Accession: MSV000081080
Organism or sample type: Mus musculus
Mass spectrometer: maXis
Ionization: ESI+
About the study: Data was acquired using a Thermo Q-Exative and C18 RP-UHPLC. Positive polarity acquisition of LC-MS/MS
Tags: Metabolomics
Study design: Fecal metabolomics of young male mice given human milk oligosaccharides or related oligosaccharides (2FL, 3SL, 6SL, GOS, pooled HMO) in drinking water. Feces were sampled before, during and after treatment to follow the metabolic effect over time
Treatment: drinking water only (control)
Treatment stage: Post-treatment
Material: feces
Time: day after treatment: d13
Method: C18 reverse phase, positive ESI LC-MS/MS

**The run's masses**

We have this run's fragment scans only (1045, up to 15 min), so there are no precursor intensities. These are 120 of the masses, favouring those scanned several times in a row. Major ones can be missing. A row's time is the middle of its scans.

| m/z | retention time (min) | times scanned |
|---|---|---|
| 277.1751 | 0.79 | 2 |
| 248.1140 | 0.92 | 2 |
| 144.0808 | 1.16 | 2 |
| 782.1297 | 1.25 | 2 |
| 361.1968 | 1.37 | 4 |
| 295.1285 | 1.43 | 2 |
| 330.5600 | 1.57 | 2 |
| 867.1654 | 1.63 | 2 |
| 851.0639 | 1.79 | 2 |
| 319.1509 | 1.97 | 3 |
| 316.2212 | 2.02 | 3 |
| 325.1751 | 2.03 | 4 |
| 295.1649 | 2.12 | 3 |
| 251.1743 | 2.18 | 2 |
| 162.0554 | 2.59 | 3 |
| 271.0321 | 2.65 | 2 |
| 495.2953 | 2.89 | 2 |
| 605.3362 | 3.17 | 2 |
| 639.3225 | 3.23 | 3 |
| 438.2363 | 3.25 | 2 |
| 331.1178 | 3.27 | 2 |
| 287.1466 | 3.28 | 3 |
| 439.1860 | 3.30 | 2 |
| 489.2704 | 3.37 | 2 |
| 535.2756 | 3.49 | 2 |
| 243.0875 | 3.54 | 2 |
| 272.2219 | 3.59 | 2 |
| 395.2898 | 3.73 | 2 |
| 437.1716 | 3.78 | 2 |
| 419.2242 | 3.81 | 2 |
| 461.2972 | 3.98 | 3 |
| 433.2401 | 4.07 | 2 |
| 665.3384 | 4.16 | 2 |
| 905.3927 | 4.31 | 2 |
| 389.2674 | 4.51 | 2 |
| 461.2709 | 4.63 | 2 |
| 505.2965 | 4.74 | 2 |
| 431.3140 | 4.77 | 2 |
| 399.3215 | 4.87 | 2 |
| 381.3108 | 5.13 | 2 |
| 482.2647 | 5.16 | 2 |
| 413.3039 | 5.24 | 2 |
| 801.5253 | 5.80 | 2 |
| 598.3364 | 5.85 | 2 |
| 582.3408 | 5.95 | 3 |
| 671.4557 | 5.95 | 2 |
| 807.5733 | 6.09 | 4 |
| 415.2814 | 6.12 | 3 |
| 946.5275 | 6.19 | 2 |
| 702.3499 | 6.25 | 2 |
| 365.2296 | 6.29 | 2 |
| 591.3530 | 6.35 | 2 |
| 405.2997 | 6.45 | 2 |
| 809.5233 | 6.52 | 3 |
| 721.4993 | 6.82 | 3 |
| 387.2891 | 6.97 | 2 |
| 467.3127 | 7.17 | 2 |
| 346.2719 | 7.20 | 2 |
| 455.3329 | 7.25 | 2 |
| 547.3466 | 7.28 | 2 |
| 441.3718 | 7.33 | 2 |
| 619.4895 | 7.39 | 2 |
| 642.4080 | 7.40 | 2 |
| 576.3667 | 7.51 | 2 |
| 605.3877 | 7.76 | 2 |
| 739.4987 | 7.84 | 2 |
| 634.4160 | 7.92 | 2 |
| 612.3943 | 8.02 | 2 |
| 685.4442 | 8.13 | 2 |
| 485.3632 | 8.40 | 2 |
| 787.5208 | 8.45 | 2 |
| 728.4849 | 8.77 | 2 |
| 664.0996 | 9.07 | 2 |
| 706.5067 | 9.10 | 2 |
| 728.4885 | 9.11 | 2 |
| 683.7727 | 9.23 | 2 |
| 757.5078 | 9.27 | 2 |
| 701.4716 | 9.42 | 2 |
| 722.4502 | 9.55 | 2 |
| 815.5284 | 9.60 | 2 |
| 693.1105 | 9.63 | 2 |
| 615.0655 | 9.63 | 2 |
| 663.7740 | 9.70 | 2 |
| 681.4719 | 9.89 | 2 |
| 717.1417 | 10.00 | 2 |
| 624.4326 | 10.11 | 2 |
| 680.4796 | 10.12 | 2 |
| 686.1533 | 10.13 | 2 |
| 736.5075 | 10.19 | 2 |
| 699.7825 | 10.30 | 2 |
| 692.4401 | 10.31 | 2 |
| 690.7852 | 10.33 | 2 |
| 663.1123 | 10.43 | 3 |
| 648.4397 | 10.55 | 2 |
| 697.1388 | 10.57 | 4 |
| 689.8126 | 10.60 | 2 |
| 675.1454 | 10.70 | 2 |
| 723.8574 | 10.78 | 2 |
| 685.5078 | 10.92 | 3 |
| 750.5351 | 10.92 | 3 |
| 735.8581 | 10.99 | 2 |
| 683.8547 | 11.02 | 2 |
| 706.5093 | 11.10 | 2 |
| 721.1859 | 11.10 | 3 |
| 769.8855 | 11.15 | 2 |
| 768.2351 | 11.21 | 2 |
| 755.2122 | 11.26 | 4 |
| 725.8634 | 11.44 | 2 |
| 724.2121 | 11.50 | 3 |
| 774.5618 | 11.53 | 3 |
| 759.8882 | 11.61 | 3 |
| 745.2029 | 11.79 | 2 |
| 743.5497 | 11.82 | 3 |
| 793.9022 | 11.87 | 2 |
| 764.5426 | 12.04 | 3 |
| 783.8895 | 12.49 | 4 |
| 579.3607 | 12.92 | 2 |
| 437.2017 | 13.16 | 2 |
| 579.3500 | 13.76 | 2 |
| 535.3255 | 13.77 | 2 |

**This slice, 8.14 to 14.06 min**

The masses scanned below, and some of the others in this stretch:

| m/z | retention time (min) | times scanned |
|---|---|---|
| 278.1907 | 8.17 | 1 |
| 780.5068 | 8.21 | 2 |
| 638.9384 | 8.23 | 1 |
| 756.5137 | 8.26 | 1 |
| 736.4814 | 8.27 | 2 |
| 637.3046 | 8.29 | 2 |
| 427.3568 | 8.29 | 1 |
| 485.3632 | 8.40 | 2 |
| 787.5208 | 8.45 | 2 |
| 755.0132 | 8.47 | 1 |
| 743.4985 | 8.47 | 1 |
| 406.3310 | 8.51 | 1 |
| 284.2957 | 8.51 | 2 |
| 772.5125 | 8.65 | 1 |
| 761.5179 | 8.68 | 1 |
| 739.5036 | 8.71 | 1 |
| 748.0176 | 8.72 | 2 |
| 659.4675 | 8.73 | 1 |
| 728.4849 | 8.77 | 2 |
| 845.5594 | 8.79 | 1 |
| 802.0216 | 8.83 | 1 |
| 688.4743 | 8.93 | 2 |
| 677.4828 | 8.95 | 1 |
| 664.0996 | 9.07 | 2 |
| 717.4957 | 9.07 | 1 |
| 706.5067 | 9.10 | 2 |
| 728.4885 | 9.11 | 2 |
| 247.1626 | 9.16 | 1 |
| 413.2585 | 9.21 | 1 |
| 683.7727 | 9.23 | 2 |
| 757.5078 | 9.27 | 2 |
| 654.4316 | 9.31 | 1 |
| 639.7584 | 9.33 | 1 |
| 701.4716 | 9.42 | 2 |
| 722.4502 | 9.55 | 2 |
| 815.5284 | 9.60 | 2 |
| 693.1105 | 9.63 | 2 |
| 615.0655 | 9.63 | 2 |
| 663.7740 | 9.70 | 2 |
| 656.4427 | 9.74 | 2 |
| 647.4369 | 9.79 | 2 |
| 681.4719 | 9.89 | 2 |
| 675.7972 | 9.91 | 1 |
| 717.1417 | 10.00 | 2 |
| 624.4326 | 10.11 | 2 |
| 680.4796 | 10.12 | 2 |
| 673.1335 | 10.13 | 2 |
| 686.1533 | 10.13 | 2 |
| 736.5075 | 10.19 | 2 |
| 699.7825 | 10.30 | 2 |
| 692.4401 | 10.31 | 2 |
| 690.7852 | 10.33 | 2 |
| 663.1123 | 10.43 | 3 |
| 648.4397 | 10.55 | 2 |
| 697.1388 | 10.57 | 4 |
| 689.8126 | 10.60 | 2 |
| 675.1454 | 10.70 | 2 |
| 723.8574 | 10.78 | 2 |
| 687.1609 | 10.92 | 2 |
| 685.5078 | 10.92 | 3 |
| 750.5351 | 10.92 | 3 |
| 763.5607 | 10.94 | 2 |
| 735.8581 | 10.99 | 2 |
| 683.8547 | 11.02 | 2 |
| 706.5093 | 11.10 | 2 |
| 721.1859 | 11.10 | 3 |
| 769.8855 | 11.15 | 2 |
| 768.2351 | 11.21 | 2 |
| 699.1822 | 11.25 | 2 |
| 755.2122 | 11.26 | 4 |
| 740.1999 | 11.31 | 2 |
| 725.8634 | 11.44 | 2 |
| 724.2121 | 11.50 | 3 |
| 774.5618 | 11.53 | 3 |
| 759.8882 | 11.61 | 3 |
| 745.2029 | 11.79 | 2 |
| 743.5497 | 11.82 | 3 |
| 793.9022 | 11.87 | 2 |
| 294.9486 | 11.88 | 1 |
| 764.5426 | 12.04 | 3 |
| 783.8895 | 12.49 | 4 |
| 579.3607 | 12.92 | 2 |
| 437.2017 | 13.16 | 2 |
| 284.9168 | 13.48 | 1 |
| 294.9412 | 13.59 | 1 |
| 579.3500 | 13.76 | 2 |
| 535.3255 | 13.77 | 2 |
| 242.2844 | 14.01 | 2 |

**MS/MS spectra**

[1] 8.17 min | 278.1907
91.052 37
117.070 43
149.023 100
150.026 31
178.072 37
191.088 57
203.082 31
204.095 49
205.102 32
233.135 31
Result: Composition C20H24N+; not identified further. Much of the strong signal is not assigned to this ion.

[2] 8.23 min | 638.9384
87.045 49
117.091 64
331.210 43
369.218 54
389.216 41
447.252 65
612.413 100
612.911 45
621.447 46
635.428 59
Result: Low-mass fragments fit 117.091 C6H13O2+.

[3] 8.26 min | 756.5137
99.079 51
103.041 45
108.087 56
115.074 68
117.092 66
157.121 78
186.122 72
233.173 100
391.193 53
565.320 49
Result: Low-mass fragments fit 117.092 C6H13O2+.

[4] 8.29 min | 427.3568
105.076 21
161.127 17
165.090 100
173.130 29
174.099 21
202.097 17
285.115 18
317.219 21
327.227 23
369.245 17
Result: Tentative composition C29H47O2+. Much of the strong signal is not assigned to this ion.

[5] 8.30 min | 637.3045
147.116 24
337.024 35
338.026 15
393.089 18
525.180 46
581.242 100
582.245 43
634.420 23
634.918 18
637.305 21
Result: Tentative composition C33H51O8P2+. Confidence 0.58.
Peaks: 147.116 C11H15+; 525.180 C25H35O8P2+; 581.242 C29H43O8P2+ loss of C4H8; 637.305 C33H51O8P2+ precursor
Ranked candidates for C33H50O8P2 [M+H]+: CC(C)(C)c1ccc(OP2(=O)OCC3(CO2)COP(=O)(Oc2ccc(C(C)(C)C)cc2C(C)(C)C)OC3)c(C(C)(C)C)c1: 0.47; not listed: 0.53

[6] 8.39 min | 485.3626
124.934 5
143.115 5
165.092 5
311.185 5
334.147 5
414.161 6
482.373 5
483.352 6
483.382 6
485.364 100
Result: Tentative composition C31H49O4+.

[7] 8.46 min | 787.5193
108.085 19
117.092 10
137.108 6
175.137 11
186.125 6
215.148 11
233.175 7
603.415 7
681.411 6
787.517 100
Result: Low-mass fragments fit 137.108 C8H13N2+, 117.092 C6H13O2+.

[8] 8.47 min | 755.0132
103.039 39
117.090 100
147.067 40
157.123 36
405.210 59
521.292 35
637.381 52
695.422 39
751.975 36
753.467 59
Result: Low-mass fragments fit 157.123 C9H17O2+, 103.039 C4H7O3+.

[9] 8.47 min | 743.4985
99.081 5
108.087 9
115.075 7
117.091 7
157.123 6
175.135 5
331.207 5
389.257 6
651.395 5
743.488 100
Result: Low-mass fragments fit 99.081 C6H11O+.

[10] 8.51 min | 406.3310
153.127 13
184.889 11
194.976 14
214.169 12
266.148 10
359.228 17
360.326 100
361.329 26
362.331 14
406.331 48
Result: Composition C25H44NO3+; not identified further.

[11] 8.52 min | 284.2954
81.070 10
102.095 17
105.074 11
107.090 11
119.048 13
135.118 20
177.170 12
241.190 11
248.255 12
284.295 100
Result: Tentative composition C18H38NO+.

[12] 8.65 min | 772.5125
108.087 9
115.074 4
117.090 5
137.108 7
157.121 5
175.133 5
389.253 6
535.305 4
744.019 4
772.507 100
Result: Low-mass fragments fit 137.108 C8H13N2+.

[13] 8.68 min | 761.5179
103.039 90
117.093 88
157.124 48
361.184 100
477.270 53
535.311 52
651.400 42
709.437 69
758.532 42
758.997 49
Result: Low-mass fragments fit 103.039 C4H7O3+.

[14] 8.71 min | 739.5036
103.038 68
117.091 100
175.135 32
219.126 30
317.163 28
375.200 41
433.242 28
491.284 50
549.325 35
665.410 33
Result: Low-mass fragments fit 117.091 C6H13O2+, 103.038 C4H7O3+.

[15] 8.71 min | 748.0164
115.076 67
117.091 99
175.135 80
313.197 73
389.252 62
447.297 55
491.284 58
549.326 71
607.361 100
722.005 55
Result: Low-mass fragments fit 117.091 C6H13O2+, 115.076 C6H11O2+.

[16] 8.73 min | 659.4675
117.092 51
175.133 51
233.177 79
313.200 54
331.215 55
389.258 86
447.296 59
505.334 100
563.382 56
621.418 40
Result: Low-mass fragments fit 117.092 C6H13O2+.

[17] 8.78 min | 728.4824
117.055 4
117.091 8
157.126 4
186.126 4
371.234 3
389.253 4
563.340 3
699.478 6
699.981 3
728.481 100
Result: Low-mass fragments fit 117.091 C6H13O2+, 117.055 C5H9O3+.

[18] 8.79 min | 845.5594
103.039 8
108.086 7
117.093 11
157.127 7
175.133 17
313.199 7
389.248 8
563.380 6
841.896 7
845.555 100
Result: Low-mass fragments fit 103.039 C4H7O3+.

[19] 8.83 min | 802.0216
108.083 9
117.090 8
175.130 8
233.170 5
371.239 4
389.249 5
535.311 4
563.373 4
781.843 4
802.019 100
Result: No confident match or formula.

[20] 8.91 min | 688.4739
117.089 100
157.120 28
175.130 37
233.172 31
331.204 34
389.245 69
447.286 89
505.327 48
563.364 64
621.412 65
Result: No confident match or formula.

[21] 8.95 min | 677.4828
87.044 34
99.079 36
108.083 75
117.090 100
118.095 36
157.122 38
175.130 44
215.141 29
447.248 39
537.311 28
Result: Low-mass fragments fit 87.044 C4H7O2+.

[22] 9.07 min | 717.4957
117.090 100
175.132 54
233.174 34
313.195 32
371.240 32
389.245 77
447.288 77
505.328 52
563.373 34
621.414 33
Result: Unknown.

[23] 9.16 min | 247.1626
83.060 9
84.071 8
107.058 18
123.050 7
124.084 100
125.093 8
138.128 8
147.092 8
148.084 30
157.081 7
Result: Possibly a dimer of the ion at 124.084.

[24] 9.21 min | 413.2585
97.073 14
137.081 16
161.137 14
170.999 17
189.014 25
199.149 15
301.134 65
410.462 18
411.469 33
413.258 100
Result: No confident match or formula.

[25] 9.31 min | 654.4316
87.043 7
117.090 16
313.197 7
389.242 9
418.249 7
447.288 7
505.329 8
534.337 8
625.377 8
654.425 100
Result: Low-mass fragments fit 87.043 C4H7O2+.

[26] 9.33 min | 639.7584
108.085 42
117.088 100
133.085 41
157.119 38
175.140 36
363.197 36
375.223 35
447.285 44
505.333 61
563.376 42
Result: Unknown.

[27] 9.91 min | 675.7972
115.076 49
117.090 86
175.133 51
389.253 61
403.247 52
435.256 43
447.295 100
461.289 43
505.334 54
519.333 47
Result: Low-mass fragments fit 115.076 C6H11O2+.

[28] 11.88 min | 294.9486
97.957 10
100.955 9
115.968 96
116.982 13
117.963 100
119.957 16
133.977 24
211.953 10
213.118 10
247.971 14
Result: Reads as inorganic or metal-containing ion. Confidence 0.65.

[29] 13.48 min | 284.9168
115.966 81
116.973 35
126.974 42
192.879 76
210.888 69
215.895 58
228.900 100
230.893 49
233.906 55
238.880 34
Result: Reads as inorganic or metal-containing ion. Confidence 0.80.

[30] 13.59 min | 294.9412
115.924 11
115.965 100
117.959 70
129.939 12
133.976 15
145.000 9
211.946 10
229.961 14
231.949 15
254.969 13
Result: Reads as salt cluster ion. Confidence 0.65.

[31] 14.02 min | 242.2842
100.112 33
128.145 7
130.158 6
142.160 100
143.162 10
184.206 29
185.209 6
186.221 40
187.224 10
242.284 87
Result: Likely Tetrabutylammonium, CCCC[N+](CCCC)(CCCC)CCCC (C16H36N, [M]+). Confidence 0.81. Likely class: Organonitrogen compounds.
Peaks: 100.112 C6H14N+; 130.158 C8H20N+; 142.160 C9H20N+; 184.206 C12H26N+ loss of C4H10; 186.221 C12H28N+ loss of C4H8; 242.284 C16H36N+ precursor
Ranked candidates for C16H36N [M]+: Tetrabutylammonium, CCCC[N+](CCCC)(CCCC)CCCC: 0.81; not listed: 0.19

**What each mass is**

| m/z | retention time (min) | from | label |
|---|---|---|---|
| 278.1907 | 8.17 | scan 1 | probably C20H24N+ (the spectrum may be mixed) |
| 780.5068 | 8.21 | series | likely an ethoxylated polymer, one of a series with steps of C2H4O |
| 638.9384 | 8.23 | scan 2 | no label |
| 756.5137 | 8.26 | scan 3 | no label |
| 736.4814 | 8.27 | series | likely an ethoxylated polymer, one of a series with steps of C2H4O |
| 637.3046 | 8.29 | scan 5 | tentatively C33H51O8P2+ |
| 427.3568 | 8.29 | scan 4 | tentatively C29H47O2+ (the spectrum may be mixed) |
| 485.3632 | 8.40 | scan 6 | tentatively C31H49O4+ |
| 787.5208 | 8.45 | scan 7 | no label |
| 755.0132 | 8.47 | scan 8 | no label |
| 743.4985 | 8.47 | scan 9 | no label |
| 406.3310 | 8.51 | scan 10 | probably C25H44NO3+ |
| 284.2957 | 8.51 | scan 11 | tentatively C18H38NO+ |
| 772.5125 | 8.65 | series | likely an ethoxylated polymer, one of a series with steps of C2H4O |
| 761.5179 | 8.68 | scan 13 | no label |
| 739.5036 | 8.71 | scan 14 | no label |
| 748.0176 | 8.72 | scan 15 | no label |
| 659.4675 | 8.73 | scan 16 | no label |
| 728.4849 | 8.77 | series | likely an ethoxylated polymer, one of a series with steps of C2H4O |
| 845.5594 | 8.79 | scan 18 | no label |
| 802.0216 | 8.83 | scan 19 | no label |
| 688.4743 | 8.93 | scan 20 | no label |
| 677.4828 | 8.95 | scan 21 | no label |
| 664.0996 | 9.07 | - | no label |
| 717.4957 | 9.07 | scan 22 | no label |
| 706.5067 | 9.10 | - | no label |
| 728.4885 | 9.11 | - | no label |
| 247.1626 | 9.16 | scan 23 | no label |
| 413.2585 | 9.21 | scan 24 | no label |
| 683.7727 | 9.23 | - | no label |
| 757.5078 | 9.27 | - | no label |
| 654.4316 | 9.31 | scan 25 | no label |
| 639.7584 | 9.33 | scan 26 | no label |
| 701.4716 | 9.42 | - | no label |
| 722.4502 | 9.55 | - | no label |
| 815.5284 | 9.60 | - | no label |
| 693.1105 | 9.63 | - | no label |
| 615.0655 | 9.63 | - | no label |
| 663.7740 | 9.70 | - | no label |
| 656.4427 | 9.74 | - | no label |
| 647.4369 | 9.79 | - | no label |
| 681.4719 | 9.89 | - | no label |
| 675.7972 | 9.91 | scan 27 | no label |
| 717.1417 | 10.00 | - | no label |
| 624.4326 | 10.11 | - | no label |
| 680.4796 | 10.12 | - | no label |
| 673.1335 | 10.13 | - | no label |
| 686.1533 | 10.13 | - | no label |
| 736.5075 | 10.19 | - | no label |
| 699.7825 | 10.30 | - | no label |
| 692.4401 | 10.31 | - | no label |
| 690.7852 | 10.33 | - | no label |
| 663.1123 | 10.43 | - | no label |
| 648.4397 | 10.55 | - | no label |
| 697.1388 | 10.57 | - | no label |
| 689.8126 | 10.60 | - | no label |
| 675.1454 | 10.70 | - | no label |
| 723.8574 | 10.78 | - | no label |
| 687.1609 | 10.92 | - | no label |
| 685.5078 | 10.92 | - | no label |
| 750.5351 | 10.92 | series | likely an ethoxylated polymer, one of a series with steps of C2H4O |
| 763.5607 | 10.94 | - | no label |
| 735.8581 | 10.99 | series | likely an ethoxylated polymer, one of a series with steps of C2H4O |
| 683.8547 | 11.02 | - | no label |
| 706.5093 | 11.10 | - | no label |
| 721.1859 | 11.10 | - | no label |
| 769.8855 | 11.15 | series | likely an ethoxylated polymer, one of a series with steps of C2H4O |
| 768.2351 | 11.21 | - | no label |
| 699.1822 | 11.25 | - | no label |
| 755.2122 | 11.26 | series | likely an ethoxylated polymer, one of a series with steps of C2H4O |
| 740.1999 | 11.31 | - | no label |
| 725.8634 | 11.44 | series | likely an ethoxylated polymer, one of a series with steps of C2H4O |
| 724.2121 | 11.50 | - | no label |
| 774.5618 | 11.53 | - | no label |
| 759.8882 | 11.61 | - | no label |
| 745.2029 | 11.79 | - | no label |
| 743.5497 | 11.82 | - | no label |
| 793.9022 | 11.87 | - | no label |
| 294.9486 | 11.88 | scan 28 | probably an inorganic or metal-containing ion |
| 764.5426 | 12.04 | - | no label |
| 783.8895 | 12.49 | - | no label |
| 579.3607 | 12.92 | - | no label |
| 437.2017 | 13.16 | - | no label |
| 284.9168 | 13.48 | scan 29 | probably an inorganic or metal-containing ion |
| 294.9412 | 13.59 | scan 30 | probably a salt cluster ion |
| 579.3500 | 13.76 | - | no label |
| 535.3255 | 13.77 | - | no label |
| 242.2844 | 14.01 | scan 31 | likely Tetrabutylammonium, C16H36N [M]+, usually a lab contaminant |